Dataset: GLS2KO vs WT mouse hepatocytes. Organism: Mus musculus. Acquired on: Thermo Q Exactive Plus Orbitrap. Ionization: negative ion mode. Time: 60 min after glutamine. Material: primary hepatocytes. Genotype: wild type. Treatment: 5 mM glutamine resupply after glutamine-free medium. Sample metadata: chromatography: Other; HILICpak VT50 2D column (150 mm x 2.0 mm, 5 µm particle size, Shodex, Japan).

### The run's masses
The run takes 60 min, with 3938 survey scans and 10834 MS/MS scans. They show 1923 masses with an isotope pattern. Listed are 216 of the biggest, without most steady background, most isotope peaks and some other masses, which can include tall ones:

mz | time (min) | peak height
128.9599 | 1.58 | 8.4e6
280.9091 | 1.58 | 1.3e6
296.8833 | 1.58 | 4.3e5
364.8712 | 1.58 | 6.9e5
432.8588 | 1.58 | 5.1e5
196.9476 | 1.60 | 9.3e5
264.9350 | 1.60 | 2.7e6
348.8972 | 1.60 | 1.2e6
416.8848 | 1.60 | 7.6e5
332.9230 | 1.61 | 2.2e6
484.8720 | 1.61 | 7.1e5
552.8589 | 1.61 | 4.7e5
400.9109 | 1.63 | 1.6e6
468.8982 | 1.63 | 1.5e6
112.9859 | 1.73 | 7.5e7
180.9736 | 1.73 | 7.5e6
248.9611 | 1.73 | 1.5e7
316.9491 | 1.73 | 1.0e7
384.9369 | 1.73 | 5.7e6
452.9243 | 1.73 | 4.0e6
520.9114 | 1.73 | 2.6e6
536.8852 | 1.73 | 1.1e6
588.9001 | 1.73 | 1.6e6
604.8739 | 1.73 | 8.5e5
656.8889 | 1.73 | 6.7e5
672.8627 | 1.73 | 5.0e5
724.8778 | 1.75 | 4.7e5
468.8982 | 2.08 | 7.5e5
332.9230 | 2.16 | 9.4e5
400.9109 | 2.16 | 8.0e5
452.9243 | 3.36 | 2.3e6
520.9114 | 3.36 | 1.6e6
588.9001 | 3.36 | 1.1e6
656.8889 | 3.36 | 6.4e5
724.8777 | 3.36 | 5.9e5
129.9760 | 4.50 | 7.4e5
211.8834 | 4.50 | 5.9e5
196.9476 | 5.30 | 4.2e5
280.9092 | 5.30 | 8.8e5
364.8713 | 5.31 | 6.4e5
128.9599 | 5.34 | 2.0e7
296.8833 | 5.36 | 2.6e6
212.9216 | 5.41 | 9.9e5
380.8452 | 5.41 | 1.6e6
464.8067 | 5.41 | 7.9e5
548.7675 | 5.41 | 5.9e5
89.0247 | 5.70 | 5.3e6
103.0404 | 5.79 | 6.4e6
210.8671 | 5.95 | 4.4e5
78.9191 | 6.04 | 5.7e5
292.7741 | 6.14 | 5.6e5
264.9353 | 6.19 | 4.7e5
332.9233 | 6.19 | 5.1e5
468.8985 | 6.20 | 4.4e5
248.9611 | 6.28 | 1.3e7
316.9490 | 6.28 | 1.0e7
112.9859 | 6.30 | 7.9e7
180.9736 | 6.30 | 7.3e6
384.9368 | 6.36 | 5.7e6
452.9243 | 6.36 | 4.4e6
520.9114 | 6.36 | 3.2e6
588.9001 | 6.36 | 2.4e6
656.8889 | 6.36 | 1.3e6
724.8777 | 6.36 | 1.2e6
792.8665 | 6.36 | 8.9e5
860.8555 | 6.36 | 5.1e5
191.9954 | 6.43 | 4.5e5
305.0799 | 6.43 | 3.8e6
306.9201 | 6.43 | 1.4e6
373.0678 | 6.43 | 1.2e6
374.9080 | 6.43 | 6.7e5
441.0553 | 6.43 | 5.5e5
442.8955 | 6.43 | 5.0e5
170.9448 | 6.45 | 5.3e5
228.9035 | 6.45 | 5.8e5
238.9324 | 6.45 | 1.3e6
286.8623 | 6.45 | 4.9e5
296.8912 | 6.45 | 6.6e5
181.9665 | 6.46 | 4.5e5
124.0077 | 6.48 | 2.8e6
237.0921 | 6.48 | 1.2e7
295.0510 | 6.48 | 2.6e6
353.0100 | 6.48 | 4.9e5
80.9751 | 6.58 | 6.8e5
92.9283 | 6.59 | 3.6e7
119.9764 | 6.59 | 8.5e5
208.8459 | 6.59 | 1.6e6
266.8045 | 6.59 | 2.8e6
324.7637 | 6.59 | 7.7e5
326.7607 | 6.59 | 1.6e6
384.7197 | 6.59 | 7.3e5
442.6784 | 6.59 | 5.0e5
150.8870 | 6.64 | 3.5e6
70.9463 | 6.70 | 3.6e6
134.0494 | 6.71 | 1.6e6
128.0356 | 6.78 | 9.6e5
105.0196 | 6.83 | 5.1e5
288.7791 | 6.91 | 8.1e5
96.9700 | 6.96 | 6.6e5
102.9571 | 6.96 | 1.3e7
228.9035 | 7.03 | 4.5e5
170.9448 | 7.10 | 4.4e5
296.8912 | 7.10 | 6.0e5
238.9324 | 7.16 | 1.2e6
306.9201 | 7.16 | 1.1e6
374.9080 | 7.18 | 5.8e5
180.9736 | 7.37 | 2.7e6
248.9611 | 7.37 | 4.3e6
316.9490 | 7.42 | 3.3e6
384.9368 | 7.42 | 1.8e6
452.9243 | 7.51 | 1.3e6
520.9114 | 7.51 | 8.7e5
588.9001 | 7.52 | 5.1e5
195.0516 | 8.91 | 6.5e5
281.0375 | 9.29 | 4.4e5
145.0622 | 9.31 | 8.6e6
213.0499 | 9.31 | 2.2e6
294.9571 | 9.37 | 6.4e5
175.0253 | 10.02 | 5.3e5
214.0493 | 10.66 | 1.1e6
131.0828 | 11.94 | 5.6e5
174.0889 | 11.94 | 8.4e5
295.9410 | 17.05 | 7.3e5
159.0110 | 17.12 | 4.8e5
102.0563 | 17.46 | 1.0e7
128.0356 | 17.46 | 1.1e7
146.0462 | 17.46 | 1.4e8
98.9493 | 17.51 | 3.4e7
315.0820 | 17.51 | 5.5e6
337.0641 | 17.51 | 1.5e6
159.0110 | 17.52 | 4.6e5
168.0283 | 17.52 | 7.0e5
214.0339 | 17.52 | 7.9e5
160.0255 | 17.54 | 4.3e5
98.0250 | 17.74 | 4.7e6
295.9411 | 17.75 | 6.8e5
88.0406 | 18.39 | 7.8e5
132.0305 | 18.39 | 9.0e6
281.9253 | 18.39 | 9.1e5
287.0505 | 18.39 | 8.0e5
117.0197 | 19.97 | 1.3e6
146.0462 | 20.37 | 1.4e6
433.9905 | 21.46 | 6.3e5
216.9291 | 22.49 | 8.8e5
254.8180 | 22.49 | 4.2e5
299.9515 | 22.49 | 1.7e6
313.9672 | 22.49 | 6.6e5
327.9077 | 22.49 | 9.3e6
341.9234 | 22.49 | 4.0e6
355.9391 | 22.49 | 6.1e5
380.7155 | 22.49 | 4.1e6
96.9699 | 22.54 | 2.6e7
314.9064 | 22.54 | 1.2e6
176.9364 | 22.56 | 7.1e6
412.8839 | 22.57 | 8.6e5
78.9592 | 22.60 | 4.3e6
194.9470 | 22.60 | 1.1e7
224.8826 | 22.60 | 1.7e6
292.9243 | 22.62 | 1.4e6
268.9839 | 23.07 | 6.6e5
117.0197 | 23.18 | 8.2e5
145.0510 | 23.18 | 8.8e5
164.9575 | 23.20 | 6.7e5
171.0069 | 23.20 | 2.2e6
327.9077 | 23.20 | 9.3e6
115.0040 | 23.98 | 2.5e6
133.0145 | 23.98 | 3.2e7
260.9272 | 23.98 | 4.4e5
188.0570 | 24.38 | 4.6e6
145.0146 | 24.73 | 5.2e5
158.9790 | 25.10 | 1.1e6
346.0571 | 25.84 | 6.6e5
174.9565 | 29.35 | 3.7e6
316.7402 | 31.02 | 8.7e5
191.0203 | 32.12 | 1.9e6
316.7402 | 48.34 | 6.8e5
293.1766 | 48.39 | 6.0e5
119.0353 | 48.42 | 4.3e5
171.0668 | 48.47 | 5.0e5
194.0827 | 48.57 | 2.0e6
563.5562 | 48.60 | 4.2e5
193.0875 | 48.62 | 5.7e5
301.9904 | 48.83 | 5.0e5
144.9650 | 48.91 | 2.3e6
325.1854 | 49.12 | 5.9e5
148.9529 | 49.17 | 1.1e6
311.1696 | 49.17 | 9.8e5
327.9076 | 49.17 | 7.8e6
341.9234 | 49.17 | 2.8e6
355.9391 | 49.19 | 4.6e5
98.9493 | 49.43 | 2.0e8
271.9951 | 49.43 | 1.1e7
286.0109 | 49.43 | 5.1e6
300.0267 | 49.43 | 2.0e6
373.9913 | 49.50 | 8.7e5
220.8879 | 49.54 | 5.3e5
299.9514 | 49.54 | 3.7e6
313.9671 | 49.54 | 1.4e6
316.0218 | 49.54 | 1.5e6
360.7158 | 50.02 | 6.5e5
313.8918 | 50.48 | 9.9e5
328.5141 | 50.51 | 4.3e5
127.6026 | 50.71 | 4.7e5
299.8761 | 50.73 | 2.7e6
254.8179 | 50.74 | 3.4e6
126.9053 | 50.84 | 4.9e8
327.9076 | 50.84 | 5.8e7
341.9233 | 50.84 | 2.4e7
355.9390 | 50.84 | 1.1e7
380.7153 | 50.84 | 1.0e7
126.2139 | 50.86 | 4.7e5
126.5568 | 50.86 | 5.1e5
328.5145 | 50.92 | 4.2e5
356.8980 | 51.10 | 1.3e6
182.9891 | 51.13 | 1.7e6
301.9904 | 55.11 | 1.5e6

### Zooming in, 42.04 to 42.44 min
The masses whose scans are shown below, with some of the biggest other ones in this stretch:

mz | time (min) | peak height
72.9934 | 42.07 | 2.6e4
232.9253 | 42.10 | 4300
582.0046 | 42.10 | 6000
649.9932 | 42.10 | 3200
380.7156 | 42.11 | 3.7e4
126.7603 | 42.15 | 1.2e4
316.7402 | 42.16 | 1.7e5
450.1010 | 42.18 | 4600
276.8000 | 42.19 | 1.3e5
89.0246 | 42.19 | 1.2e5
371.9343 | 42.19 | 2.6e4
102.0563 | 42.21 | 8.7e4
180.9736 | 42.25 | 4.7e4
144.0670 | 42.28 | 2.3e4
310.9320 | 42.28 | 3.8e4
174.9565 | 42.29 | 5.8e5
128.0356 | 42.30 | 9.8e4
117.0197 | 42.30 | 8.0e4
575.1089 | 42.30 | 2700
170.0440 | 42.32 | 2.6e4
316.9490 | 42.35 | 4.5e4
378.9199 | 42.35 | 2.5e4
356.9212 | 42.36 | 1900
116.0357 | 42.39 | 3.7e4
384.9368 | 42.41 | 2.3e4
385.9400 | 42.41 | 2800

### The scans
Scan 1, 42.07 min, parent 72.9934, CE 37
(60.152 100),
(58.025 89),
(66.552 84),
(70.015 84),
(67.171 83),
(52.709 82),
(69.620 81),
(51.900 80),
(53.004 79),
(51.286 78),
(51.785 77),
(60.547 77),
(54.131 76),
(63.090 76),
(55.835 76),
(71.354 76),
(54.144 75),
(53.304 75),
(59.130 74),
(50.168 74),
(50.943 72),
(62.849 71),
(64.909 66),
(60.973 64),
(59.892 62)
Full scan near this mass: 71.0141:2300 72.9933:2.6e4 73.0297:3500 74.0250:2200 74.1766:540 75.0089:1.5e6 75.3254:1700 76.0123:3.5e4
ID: Ion C2HO3-, likely [M-H]- of C2H2O3; structure open. Some main peaks are unassigned, so the spectrum may be mixed.

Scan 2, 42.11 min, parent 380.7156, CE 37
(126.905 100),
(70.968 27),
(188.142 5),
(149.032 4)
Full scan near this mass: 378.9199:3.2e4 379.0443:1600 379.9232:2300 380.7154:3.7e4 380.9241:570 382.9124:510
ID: Likely inorganic or metal-containing ion. Confidence 0.65.

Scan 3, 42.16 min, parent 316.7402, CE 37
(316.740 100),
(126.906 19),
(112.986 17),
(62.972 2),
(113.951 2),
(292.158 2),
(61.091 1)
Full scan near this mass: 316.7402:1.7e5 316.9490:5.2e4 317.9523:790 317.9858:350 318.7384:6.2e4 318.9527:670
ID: Likely inorganic or metal-containing ion. Confidence 0.65.

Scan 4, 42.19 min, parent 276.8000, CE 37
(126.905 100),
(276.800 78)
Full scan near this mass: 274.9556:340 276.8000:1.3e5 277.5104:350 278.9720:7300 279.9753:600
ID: Likely inorganic or metal-containing ion. Confidence 0.65.

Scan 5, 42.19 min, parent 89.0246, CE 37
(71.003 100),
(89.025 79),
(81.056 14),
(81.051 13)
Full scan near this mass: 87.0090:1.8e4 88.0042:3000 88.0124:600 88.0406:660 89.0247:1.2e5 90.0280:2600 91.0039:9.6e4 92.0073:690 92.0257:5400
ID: Ion formula C3H5O3-; adduct and structure open. Some main peaks are unassigned, so the spectrum may be mixed.

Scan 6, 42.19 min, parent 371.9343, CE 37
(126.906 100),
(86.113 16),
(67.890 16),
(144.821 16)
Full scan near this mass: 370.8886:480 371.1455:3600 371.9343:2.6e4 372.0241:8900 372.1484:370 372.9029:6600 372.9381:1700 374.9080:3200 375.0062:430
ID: Likely inorganic or metal-containing ion. Confidence 0.65.

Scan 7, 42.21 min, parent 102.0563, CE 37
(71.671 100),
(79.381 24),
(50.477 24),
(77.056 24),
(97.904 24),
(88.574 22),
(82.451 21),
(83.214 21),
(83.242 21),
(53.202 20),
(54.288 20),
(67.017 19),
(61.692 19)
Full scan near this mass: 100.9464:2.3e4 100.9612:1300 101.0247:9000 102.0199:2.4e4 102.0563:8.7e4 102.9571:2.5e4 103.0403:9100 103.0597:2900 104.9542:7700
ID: Ion formula C4H8NO2-; adduct and structure open. Some main peaks are unassigned, so the spectrum may be mixed.

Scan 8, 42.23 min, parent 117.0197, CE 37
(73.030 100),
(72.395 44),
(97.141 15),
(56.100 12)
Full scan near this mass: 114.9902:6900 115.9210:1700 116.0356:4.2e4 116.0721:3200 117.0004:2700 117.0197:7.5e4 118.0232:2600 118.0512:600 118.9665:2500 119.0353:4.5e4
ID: Ion formula C4H5O4-; adduct and structure open. This scan alone may not settle the call. Confidence 0.98.
Peak assignments:
73.030: C3H5O2- (loss of CO2)

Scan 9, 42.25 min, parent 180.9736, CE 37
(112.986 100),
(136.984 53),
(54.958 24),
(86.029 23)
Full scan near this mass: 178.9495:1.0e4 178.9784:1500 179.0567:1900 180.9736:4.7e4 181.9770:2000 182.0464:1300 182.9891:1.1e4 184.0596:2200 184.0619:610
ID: Likely inorganic or metal-containing ion. Confidence 0.65.

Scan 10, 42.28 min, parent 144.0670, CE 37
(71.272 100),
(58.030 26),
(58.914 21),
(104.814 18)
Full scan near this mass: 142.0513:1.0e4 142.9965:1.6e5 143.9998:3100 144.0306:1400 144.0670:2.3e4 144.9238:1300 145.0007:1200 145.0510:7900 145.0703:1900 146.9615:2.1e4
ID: Ion formula C6H10NO3-; adduct and structure open. This scan alone may not settle the call. Some main peaks are unassigned, so the spectrum may be mixed.

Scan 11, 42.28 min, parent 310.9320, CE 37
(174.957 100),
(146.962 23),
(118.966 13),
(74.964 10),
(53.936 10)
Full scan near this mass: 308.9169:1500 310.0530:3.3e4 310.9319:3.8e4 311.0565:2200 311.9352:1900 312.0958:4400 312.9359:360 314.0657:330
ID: Likely inorganic or metal-containing ion. Confidence 0.65.

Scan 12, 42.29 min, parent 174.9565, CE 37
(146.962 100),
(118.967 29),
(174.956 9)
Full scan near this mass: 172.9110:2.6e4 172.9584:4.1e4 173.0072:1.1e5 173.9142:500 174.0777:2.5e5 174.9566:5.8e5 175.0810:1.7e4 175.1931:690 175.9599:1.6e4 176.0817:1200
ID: Likely inorganic or metal-containing ion. Confidence 0.80.

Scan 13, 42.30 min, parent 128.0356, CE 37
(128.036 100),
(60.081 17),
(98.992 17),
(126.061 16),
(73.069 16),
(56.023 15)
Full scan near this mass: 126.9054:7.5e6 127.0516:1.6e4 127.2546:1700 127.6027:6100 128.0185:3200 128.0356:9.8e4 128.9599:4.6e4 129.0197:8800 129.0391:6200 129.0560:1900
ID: Tentative composition C5H6NO3-.

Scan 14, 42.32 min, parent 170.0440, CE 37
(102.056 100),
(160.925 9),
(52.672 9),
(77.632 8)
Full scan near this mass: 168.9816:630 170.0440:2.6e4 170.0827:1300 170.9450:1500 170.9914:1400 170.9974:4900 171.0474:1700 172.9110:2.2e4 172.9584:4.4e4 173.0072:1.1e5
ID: Ion C5H9NNaO4-, likely [M-H+HCOONa]- of C4H9NO2; structure open. This ion alone may not settle the call. Confidence 0.77.
Peak assignments:
102.056: C4H8NO2- (loss of CHNaO2)

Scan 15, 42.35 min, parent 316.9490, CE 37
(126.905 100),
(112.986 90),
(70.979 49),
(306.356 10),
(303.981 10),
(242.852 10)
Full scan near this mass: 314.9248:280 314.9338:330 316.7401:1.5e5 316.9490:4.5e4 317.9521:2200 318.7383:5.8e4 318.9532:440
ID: Likely inorganic or metal-containing ion. Confidence 0.80. The spectrum may be mixed.

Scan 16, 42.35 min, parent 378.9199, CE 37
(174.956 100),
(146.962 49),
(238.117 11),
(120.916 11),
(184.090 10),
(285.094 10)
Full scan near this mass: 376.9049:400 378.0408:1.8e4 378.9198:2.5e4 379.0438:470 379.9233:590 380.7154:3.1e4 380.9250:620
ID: Likely inorganic or metal-containing ion. Confidence 0.65.

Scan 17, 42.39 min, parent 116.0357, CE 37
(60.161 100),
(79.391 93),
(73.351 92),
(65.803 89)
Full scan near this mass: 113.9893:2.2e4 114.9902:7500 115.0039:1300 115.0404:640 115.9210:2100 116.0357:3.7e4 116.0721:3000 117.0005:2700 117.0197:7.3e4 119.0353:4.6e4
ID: Ion formula C4H6NO3-; adduct and structure open. This scan alone may not settle the call. Some main peaks are unassigned, so the spectrum may be mixed.

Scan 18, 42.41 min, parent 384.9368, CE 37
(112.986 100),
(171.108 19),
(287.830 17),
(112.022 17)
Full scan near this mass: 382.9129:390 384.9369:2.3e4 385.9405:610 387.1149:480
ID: Likely inorganic or metal-containing ion. Confidence 0.65.

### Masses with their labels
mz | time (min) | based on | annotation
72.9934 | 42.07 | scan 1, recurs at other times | probably C2H2O3 [M-H]- (the spectrum may be mixed) (perhaps background, or a peak's tail)
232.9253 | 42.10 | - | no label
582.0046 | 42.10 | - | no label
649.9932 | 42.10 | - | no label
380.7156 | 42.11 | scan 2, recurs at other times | probably an inorganic or metal-containing ion (perhaps background, or a peak's tail)
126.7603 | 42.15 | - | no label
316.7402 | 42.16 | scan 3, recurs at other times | probably an inorganic or metal-containing ion (perhaps background, or a peak's tail)
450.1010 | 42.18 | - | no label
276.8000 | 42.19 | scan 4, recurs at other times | probably an inorganic or metal-containing ion (perhaps background, or a peak's tail)
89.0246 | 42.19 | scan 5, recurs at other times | probably C3H5O3- (the spectrum may be mixed) (perhaps background, or a peak's tail)
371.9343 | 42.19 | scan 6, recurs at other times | probably an inorganic or metal-containing ion (perhaps background, or a peak's tail)
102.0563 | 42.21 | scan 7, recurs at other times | probably C4H8NO2- (the spectrum may be mixed) (perhaps background, or a peak's tail)
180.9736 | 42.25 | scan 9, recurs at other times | probably an inorganic or metal-containing ion (perhaps background, or a peak's tail)
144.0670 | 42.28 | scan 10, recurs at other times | probably C6H10NO3- (the spectrum may be mixed) (perhaps background, or a peak's tail)
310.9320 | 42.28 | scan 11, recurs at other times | probably an inorganic or metal-containing ion (perhaps background, or a peak's tail)
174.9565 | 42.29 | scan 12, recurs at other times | probably an inorganic or metal-containing ion (perhaps background, or a peak's tail)
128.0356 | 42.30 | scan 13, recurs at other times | tentatively C5H6NO3- (perhaps background, or a peak's tail)
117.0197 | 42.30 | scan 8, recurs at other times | probably C4H5O4- (perhaps background, or a peak's tail)
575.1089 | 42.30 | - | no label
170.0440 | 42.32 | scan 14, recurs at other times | probably C4H9NO2 [M-H+HCOONa]- (perhaps background, or a peak's tail)
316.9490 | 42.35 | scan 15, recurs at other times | probably an inorganic or metal-containing ion (perhaps background, or a peak's tail)
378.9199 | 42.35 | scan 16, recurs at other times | probably an inorganic or metal-containing ion (perhaps background, or a peak's tail)
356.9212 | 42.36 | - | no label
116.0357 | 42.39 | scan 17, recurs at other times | probably C4H6NO3- (the spectrum may be mixed) (perhaps background, or a peak's tail)
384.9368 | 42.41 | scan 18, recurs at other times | probably an inorganic or metal-containing ion (perhaps background, or a peak's tail)
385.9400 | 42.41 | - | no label